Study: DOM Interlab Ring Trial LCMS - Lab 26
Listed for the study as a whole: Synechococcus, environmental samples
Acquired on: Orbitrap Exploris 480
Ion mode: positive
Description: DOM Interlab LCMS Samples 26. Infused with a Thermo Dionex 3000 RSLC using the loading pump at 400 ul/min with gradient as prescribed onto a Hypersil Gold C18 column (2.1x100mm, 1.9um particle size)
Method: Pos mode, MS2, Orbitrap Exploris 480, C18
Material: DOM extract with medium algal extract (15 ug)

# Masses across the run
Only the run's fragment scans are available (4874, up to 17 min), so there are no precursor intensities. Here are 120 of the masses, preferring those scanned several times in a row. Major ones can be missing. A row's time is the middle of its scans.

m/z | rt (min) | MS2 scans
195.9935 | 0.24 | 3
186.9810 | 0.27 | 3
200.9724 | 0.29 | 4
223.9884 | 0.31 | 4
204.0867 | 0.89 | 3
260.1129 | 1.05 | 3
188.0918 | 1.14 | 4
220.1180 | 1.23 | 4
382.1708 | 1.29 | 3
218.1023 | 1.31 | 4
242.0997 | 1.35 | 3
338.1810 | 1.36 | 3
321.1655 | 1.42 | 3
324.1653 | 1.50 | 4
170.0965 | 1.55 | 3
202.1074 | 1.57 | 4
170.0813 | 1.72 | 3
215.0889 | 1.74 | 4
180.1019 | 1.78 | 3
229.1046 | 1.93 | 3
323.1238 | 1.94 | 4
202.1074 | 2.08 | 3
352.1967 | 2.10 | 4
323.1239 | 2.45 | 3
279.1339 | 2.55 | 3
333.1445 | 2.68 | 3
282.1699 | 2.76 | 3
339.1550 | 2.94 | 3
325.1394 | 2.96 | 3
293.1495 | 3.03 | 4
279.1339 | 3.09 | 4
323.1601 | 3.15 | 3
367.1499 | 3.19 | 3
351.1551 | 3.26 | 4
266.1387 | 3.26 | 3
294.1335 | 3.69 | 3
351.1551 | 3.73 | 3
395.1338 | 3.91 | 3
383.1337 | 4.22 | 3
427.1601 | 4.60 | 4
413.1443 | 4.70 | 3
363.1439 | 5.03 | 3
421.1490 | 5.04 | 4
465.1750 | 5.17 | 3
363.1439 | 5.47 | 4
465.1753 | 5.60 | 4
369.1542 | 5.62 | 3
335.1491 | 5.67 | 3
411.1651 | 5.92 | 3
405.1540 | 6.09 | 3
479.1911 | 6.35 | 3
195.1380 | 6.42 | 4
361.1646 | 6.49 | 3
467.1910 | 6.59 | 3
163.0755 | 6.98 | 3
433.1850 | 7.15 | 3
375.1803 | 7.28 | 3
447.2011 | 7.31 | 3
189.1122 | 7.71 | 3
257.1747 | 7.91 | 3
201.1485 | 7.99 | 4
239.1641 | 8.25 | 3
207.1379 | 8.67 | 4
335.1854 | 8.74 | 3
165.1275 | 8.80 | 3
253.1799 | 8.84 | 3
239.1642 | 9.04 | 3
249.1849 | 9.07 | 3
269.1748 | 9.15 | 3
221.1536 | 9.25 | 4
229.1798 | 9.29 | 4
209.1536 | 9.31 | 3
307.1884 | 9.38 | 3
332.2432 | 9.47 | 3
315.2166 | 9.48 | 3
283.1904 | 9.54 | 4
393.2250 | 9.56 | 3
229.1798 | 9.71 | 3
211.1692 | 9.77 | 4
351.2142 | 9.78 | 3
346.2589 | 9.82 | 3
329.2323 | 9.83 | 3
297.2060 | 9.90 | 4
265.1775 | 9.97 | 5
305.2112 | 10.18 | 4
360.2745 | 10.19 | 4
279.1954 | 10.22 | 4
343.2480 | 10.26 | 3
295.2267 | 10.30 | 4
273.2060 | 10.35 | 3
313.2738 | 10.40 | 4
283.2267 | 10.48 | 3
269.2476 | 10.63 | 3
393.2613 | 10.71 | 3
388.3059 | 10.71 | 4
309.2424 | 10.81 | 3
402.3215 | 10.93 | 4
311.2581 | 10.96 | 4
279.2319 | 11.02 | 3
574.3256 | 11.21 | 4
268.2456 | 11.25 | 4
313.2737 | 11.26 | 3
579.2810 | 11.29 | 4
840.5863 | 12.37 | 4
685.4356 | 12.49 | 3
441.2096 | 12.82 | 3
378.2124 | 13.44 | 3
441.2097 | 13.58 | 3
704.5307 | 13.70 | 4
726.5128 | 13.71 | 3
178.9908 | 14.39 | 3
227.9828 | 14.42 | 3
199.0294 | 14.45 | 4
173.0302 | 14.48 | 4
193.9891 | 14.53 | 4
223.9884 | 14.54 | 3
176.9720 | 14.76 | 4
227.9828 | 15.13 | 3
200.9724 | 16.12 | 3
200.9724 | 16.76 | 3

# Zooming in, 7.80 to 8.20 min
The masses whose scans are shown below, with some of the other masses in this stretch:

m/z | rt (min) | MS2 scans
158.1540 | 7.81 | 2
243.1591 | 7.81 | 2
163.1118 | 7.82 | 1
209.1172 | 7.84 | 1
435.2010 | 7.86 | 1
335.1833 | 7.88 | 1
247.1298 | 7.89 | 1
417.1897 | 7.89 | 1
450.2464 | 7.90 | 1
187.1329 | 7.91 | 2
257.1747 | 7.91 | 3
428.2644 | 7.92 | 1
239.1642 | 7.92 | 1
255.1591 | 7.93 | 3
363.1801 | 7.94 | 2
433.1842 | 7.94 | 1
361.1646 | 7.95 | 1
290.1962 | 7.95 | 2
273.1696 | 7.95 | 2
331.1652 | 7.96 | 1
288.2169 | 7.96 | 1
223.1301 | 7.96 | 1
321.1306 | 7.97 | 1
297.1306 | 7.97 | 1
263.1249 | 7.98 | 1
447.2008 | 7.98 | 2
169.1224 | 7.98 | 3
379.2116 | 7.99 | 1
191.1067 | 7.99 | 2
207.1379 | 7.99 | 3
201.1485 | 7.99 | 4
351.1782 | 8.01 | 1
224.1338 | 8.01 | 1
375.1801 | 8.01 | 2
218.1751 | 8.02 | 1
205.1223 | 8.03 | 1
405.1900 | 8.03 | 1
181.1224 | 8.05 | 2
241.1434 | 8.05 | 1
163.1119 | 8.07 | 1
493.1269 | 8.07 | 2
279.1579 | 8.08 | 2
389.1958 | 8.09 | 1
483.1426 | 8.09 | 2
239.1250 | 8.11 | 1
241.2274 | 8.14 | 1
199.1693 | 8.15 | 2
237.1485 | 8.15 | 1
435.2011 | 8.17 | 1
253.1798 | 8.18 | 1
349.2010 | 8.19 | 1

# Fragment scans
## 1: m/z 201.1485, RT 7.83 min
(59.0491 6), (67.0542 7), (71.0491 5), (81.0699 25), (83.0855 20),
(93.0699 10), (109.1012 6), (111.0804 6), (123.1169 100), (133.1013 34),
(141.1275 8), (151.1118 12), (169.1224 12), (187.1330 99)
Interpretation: Ion formula C11H21O3+; adduct and structure open. (p = 1.00).
Peak assignments: 59.0491: C3H7O+; 67.0542: C5H7+; 71.0491: C4H7O+; 81.0699: C6H9+; 83.0855: C6H11+; 93.0699: C7H9+; 109.1012: C8H13+ (loss of C3H8O3); 111.0804: C7H11O+ (loss of C4H10O2); 123.1169: C9H15+ (loss of C2H6O3); 133.1013: C10H13+; 141.1275: C9H17O+ (loss of C2H4O2); 151.1118: C10H15O+; 169.1224: C10H17O2+ (loss of CH4O); 187.1330: C10H19O3+ (loss of CH2)

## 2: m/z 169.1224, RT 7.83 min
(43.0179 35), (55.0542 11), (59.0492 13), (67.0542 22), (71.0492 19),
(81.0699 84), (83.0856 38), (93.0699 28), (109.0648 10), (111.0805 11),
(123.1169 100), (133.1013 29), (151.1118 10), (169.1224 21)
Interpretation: Ion formula C10H17O2+; adduct and structure open. (p = 1.00).
Peak assignments: 43.0179: C2H3O+; 55.0542: C4H7+; 59.0492: C3H7O+; 67.0542: C5H7+; 71.0492: C4H7O+ (loss of C6H10O); 81.0699: C6H9+ (loss of C4H8O2); 83.0856: C6H11+ (loss of C4H6O2); 93.0699: C7H9+ (loss of C3H8O2); 109.0648: C7H9O+ (loss of C3H8O); 111.0805: C7H11O+ (loss of C3H6O); 123.1169: C9H15+ (loss of CH2O2); 133.1013: C10H13+ (loss of 2 H2O); 151.1118: C10H15O+ (loss of H2O); 169.1224: C10H17O2+ precursor

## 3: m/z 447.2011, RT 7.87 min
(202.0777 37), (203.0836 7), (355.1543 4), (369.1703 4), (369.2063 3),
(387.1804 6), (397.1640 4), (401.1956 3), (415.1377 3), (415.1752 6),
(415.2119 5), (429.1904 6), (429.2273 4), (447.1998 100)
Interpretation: Best ion formula, uncertain: C24H31O8+. This spectrum alone may not be enough to confirm it. (p = 0.61).
Peak assignments: 355.1543: C21H23O5+ (loss of C3H8O3); 369.1703: C22H25O5+ (loss of C2H6O3); 369.2063: C23H29O4+ (loss of CH2O4); 387.1804: C22H27O6+ (loss of C2H4O2); 397.1640: C23H25O6+; 401.1956: C23H29O6+ (loss of CH2O2); 415.1752: C23H27O7+ (loss of CH4O); 429.1904: C24H29O7+ (loss of H2O); 447.1998: C24H31O8+ precursor

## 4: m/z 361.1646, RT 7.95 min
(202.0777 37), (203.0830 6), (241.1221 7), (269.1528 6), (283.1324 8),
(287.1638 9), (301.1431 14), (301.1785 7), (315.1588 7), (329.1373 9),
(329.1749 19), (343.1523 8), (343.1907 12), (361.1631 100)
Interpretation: C20H25O6+; most likely C20H24O6 as [M+H]+. No structure assigned.

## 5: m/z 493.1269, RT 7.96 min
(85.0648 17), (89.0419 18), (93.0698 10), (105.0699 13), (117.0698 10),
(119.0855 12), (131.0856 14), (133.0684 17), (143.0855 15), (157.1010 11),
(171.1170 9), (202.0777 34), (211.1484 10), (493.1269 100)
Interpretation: Fragments with one fitting formula: 171.1170 C13H15+, 157.1010 C12H13+, 143.0855 C11H11+, 131.0856 C10H11+, 119.0855 C9H11+, 117.0698 C9H9+, 105.0699 C8H9+, 93.0698 C7H9+, 85.0648 C5H9O+. Tentative formulas, best first: C22H25N2O9S+ 0.12.

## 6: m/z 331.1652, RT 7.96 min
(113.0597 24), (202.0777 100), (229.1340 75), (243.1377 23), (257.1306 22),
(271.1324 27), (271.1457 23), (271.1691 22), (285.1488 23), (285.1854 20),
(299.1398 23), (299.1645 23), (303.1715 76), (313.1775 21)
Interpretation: Best ion formula, uncertain: C18H23N2O4+. (p = 0.75).
Peak assignments: 113.0597: C6H9O2+; 229.1340: C14H17N2O+; 243.1377: C16H19O2+ (loss of C2H4N2O2); 271.1324: C17H19O3+ (loss of CH4N2O); 299.1398: C17H19N2O3+ (loss of CH4O)

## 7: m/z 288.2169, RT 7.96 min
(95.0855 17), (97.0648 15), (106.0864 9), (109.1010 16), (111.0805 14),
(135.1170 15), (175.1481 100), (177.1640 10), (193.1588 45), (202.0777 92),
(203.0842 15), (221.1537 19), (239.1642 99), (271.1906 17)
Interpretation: C15H30NO4+; most likely C15H26O4 as [M+NH4]+. No structure assigned. (p = 0.99).
Peak assignments: 95.0855: C7H11+; 97.0648: C6H9O+; 109.1010: C8H13+; 111.0805: C7H11O+; 135.1170: C10H15+; 175.1481: C13H19+; 177.1640: C13H21+; 193.1588: C13H21O+; 221.1537: C14H21O2+; 239.1642: C14H23O3+; 271.1906: C15H27O4+ (loss of NH3)

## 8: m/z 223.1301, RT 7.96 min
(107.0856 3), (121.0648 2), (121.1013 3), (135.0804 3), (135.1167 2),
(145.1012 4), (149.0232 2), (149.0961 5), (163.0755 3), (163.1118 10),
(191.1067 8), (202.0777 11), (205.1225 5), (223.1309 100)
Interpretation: C11H20NaO3+; most likely C11H20O3 as [M+Na]+. No structure assigned. Another ion of the same compound would help confirm this. (p = 0.87).
Peak assignments: 107.0856: C8H11+; 121.0648: C8H9O+; 121.1013: C9H13+; 135.0804: C9H11O+; 135.1167: C10H15+; 145.1012: C11H13+; 149.0961: C10H13O+; 163.1118: C11H15O+; 223.1309: C11H20NaO3+ precursor

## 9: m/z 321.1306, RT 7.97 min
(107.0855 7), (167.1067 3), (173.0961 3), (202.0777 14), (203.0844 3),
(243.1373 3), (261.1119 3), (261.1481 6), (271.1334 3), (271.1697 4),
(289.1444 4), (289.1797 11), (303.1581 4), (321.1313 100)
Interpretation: Likely calcium adduct ion: CaC15H25N2OS+. (p = 0.53)

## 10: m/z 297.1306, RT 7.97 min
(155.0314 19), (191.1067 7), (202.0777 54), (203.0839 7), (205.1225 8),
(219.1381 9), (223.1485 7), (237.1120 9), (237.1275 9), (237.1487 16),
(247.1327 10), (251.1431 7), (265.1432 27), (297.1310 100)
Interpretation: Best ion formula, uncertain: C13H22NaO6+. Another ion of the same compound would help confirm this.

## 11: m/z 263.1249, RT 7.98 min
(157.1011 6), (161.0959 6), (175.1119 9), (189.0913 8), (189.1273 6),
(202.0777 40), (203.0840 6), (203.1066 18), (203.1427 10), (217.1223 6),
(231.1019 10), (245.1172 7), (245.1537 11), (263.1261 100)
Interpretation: Best ion formula, uncertain: C13H20NaO4+. Another ion of the same compound would help confirm this.

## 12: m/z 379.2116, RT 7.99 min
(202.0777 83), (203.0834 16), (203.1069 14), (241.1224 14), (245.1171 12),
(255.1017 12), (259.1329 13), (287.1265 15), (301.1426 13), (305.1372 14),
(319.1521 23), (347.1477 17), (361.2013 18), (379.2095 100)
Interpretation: Best ion formula, uncertain: C21H31O6+. (p = 0.64).
Peak assignments: 203.1069: C13H15O2+; 245.1171: C15H17O3+; 259.1329: C16H19O3+; 301.1426: C18H21O4+; 361.2013: C21H29O5+ (loss of H2O); 379.2095: C21H31O6+ precursor

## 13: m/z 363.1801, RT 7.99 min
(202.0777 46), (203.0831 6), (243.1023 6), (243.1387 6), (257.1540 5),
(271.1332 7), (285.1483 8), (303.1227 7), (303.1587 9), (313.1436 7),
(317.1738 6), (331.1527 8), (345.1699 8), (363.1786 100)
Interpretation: C20H27O6+; most likely C20H26O6 as [M+H]+. No structure assigned. (p = 0.86).
Peak assignments: 243.1023: C15H15O3+; 243.1387: C16H19O2+; 257.1540: C17H21O2+; 271.1332: C17H19O3+ (loss of C3H8O3); 285.1483: C18H21O3+ (loss of C2H6O3); 303.1227: C17H19O5+ (loss of C3H8O); 303.1587: C18H23O4+ (loss of C2H4O2); 313.1436: C19H21O4+; 317.1738: C19H25O4+ (loss of CH2O2); 345.1699: C20H25O5+ (loss of H2O); 363.1786: C20H27O6+ precursor

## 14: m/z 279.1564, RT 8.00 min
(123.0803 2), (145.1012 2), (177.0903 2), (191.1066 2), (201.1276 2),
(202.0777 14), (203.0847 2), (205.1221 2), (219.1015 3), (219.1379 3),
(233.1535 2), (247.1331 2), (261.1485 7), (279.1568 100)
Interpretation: Best ion formula, uncertain: C14H24NaO4+. Another ion of the same compound would help confirm this.

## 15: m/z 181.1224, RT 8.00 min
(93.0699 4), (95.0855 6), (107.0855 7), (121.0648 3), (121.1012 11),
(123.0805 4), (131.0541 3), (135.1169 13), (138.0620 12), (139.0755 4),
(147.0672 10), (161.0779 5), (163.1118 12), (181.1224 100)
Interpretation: Ion formula C11H17O2+; adduct and structure open. (p = 1.00).
Peak assignments: 93.0699: C7H9+ (loss of C4H8O2); 95.0855: C7H11+ (loss of C4H6O2); 107.0855: C8H11+ (loss of C3H6O2); 121.0648: C8H9O+ (loss of C3H8O); 121.1012: C9H13+ (loss of C2H4O2); 123.0805: C8H11O+ (loss of C3H6O); 135.1169: C10H15+ (loss of CH2O2); 139.0755: C8H11O2+ (loss of C3H6); 163.1118: C11H15O+ (loss of H2O); 181.1224: C11H17O2+ precursor

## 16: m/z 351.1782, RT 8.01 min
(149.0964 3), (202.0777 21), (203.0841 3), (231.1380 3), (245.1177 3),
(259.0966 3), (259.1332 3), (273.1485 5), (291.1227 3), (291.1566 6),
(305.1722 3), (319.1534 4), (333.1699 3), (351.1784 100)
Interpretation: Neutral losses: CH2O2 to 305.1722, C2H4O2 to 291.1566. Fragments with one fitting formula: 149.0964 C10H13O+.

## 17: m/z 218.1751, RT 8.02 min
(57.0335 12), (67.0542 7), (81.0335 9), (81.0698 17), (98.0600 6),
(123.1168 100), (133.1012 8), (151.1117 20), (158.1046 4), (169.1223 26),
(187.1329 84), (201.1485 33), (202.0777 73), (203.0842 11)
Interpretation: Elutes with scan 8, and the two masses fit one molecule, C11H20O3, as [M+Na]+ there and [M+NH4]+ here. That would make the ion C11H24NO3+.
Peak assignments: 57.0335: C3H5O+; 67.0542: C5H7+; 81.0335: C5H5O+; 81.0698: C6H9+; 123.1168: C9H15+; 133.1012: C10H13+; 151.1117: C10H15O+; 169.1223: C10H17O2+; 187.1329: C10H19O3+ (loss of CH5N); 201.1485: C11H21O3+ (loss of NH3)

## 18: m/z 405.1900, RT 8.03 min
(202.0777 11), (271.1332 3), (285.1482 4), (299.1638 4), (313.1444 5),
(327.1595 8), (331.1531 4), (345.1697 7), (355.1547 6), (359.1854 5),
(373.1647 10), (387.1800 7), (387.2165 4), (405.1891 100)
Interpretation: C22H29O7+; most likely C22H28O7 as [M+H]+. No structure assigned. (p = 0.88).
Peak assignments: 271.1332: C17H19O3+; 285.1482: C18H21O3+; 299.1638: C19H23O3+; 327.1595: C20H23O4+ (loss of C2H6O3); 331.1531: C19H23O5+ (loss of C3H6O2); 345.1697: C20H25O5+ (loss of C2H4O2); 355.1547: C21H23O5+; 359.1854: C21H27O5+ (loss of CH2O2); 373.1647: C21H25O6+ (loss of CH4O); 387.1800: C22H27O6+ (loss of H2O); 405.1891: C22H29O7+ precursor

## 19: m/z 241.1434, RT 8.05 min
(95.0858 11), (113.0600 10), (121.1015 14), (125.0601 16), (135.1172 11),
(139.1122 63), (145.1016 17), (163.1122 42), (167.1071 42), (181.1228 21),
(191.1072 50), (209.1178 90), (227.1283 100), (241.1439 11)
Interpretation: Ion formula C13H21O4+; adduct and structure open. (p = 1.00).
Peak assignments: 95.0858: C7H11+; 113.0600: C6H9O2+; 121.1015: C9H13+; 125.0601: C7H9O2+; 135.1172: C10H15+; 139.1122: C9H15O+; 145.1016: C11H13+; 163.1122: C11H15O+ (loss of C2H6O3); 167.1071: C10H15O2+ (loss of C3H6O2); 181.1228: C11H17O2+ (loss of C2H4O2); 191.1072: C12H15O2+; 209.1178: C12H17O3+ (loss of CH4O); 227.1283: C12H19O4+ (loss of CH2); 241.1439: C13H21O4+ precursor

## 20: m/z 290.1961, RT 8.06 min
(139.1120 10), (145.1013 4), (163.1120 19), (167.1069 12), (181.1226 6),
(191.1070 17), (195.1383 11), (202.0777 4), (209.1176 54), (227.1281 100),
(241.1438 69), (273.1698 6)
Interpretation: Ion formula C14H28NO5+; adduct and structure open. (p = 1.00).
Peak assignments: 139.1120: C9H15O+; 145.1013: C11H13+; 163.1120: C11H15O+; 181.1226: C11H17O2+; 191.1070: C12H15O2+; 195.1383: C12H19O2+; 209.1176: C12H17O3+; 227.1281: C12H19O4+; 241.1438: C13H21O4+; 273.1698: C14H25O5+ (loss of NH3)

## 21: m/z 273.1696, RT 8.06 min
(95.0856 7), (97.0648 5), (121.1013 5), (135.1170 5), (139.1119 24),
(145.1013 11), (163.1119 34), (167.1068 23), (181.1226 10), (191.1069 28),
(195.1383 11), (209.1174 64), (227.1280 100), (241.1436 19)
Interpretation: C14H25O5+; most likely C14H24O5 as [M+H]+. No structure assigned. (p = 0.99).
Peak assignments: 95.0856: C7H11+; 97.0648: C6H9O+; 121.1013: C9H13+; 135.1170: C10H15+; 139.1119: C9H15O+; 145.1013: C11H13+; 163.1119: C11H15O+; 167.1068: C10H15O2+; 181.1226: C11H17O2+ (loss of C3H8O3); 191.1069: C12H15O2+; 195.1383: C12H19O2+ (loss of C2H6O3); 209.1174: C12H17O3+; 227.1280: C12H19O4+ (loss of C2H6O); 241.1436: C13H21O4+ (loss of CH4O)

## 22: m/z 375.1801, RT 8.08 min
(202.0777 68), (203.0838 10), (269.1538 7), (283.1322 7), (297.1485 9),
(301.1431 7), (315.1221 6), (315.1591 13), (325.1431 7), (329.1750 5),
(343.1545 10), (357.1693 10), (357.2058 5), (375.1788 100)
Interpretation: C21H27O6+; most likely C21H26O6 as [M+H]+. No structure assigned. (p = 0.83).
Peak assignments: 269.1538: C18H21O2+; 283.1322: C18H19O3+ (loss of C3H8O3); 297.1485: C19H21O3+ (loss of C2H6O3); 301.1431: C18H21O4+ (loss of C3H6O2); 315.1221: C18H19O5+ (loss of C3H8O); 315.1591: C19H23O4+ (loss of C2H4O2); 325.1431: C20H21O4+; 329.1750: C20H25O4+ (loss of CH2O2); 343.1545: C20H23O5+ (loss of CH4O); 357.1693: C21H25O5+ (loss of H2O); 375.1788: C21H27O6+ precursor

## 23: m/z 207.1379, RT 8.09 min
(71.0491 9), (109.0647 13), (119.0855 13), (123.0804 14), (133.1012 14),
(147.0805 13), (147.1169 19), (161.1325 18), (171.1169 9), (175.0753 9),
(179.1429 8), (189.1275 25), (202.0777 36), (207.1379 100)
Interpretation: Ion formula C13H19O2+; adduct and structure open. (p = 0.99).
Peak assignments: 71.0491: C4H7O+; 109.0647: C7H9O+ (loss of C6H10O); 119.0855: C9H11+ (loss of C4H8O2); 123.0804: C8H11O+ (loss of C5H8O); 133.1012: C10H13+ (loss of C3H6O2); 147.0805: C10H11O+ (loss of C3H8O); 147.1169: C11H15+ (loss of C2H4O2); 161.1325: C12H17+ (loss of CH2O2); 171.1169: C13H15+ (loss of 2 H2O); 179.1429: C12H19O+ (loss of CO); 189.1275: C13H17O+ (loss of H2O); 207.1379: C13H19O2+ precursor

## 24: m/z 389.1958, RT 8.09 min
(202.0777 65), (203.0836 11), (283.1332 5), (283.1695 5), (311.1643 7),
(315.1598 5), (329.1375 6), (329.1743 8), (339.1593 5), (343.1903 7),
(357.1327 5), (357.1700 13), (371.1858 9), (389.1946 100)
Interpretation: Best ion formula, uncertain: C22H29O6+. (p = 0.86).
Peak assignments: 283.1332: C18H19O3+; 283.1695: C19H23O2+; 311.1643: C20H23O3+ (loss of C2H6O3); 315.1598: C19H23O4+ (loss of C3H6O2); 329.1375: C19H21O5+ (loss of C3H8O); 329.1743: C20H25O4+ (loss of C2H4O2); 339.1593: C21H23O4+; 343.1903: C21H27O4+ (loss of CH2O2); 357.1700: C21H25O5+ (loss of CH4O); 371.1858: C22H27O5+ (loss of H2O); 389.1946: C22H29O6+ precursor

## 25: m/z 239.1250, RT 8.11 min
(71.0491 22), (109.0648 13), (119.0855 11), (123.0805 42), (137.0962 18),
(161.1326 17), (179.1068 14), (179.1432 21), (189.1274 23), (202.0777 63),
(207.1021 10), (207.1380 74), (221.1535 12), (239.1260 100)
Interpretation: Best ion formula, uncertain: C11H20NaO4+. This spectrum alone may not be enough to confirm it.

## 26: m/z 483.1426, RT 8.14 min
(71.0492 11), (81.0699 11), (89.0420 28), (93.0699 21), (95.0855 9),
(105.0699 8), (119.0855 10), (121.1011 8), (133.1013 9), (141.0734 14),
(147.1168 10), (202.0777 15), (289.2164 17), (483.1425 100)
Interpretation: Fragments with one fitting formula: 147.1168 C11H15+, 133.1013 C10H13+, 121.1011 C9H13+, 119.0855 C9H11+, 105.0699 C8H9+, 95.0855 C7H11+, 93.0699 C7H9+, 81.0699 C6H9+, 71.0492 C4H7O+.

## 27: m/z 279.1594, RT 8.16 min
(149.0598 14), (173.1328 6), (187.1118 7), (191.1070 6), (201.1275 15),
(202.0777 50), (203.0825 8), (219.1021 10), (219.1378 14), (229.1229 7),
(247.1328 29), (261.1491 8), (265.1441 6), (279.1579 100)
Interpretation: C16H23O4+; most likely C16H22O4 as [M+H]+. No structure assigned. (p = 0.70).
Peak assignments: 149.0598: C9H9O2+; 173.1328: C13H17+; 187.1118: C13H15O+ (loss of C3H8O3); 191.1070: C12H15O2+ (loss of C4H8O2); 201.1275: C14H17O+ (loss of C2H6O3); 219.1021: C13H15O3+ (loss of C3H8O); 219.1378: C14H19O2+ (loss of C2H4O2); 229.1229: C15H17O2+; 247.1328: C15H19O3+ (loss of CH4O); 261.1491: C16H21O3+ (loss of H2O); 265.1441: C15H21O4+ (loss of CH2); 279.1579: C16H23O4+ precursor

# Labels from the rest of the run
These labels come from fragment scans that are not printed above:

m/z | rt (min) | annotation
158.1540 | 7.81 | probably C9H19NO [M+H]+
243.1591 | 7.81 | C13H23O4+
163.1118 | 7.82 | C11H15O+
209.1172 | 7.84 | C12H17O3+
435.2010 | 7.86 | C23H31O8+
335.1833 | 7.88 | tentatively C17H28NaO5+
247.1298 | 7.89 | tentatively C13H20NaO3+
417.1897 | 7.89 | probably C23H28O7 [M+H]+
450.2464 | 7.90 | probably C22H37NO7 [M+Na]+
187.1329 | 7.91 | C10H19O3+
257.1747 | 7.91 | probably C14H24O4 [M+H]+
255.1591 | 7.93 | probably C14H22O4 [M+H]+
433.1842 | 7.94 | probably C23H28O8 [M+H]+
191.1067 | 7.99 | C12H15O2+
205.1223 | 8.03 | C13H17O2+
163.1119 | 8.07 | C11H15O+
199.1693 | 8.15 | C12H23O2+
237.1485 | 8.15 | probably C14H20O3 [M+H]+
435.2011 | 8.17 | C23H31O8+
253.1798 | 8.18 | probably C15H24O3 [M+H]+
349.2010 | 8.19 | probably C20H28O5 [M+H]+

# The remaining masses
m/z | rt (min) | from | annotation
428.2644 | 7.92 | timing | probably [M+H]+ of the molecule that gives 450.2464 (C22H37NO7)
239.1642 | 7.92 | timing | probably [M+H-H2O]+ of the molecule that gives 257.1747 (C14H24O4)
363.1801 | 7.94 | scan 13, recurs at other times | probably C20H26O6 [M+H]+ (perhaps background, or a peak's tail)
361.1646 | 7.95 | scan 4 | probably C20H24O6 [M+H]+
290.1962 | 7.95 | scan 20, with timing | probably [M+NH4]+ of the molecule that gives 273.1696 (C14H24O5)
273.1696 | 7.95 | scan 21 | probably C14H24O5 [M+H]+
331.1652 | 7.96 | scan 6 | tentatively C18H23N2O4+
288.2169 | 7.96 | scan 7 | probably C15H26O4 [M+NH4]+
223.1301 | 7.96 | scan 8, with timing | probably [M+Na]+ of the molecule that gives 218.1751 (C11H20O3)
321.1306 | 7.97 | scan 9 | probably a calcium adduct ion
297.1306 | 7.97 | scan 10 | tentatively C13H22NaO6+
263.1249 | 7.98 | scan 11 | tentatively C13H20NaO4+
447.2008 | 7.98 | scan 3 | tentatively C24H31O8+
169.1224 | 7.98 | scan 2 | C10H17O2+
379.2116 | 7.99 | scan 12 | tentatively C21H31O6+
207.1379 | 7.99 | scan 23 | C13H19O2+
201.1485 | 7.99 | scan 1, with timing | probably [M+H]+ of the molecule that gives 218.1751 (C11H20O3)
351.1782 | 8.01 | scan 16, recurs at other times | unknown (perhaps background, or a peak's tail)
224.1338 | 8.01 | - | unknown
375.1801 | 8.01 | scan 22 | probably C21H26O6 [M+H]+
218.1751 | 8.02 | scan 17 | probably C11H20O3 [M+NH4]+
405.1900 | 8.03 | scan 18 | probably C22H28O7 [M+H]+
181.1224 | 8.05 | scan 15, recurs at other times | C11H17O2+ (perhaps background, or a peak's tail)
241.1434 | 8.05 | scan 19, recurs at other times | C13H21O4+ (perhaps background, or a peak's tail)
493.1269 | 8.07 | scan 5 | unknown
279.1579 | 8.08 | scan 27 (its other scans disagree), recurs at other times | probably C16H22O4 [M+H]+ (perhaps background, or a peak's tail)
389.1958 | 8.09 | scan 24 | tentatively C22H29O6+
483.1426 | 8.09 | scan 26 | unknown
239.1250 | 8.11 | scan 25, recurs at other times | tentatively C11H20NaO4+ (perhaps background, or a peak's tail)
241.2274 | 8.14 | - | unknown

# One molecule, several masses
- At 7.90 min, 2 masses probably come from one molecule, C22H37NO7: 450.2464 [M+Na]+ and 428.2644 [M+H]+.
- At 7.91 min, 2 masses probably come from one molecule, C14H24O4: 257.1747 [M+H]+ and 239.1642 [M+H-H2O]+.
- At 7.95 min, 2 masses probably come from one molecule, C14H24O5: 273.1696 [M+H]+ and 290.1962 [M+NH4]+.
- At 8.02 min, 3 masses probably come from one molecule, C11H20O3: 218.1751 [M+NH4]+, 201.1485 [M+H]+ and 223.1301 [M+Na]+.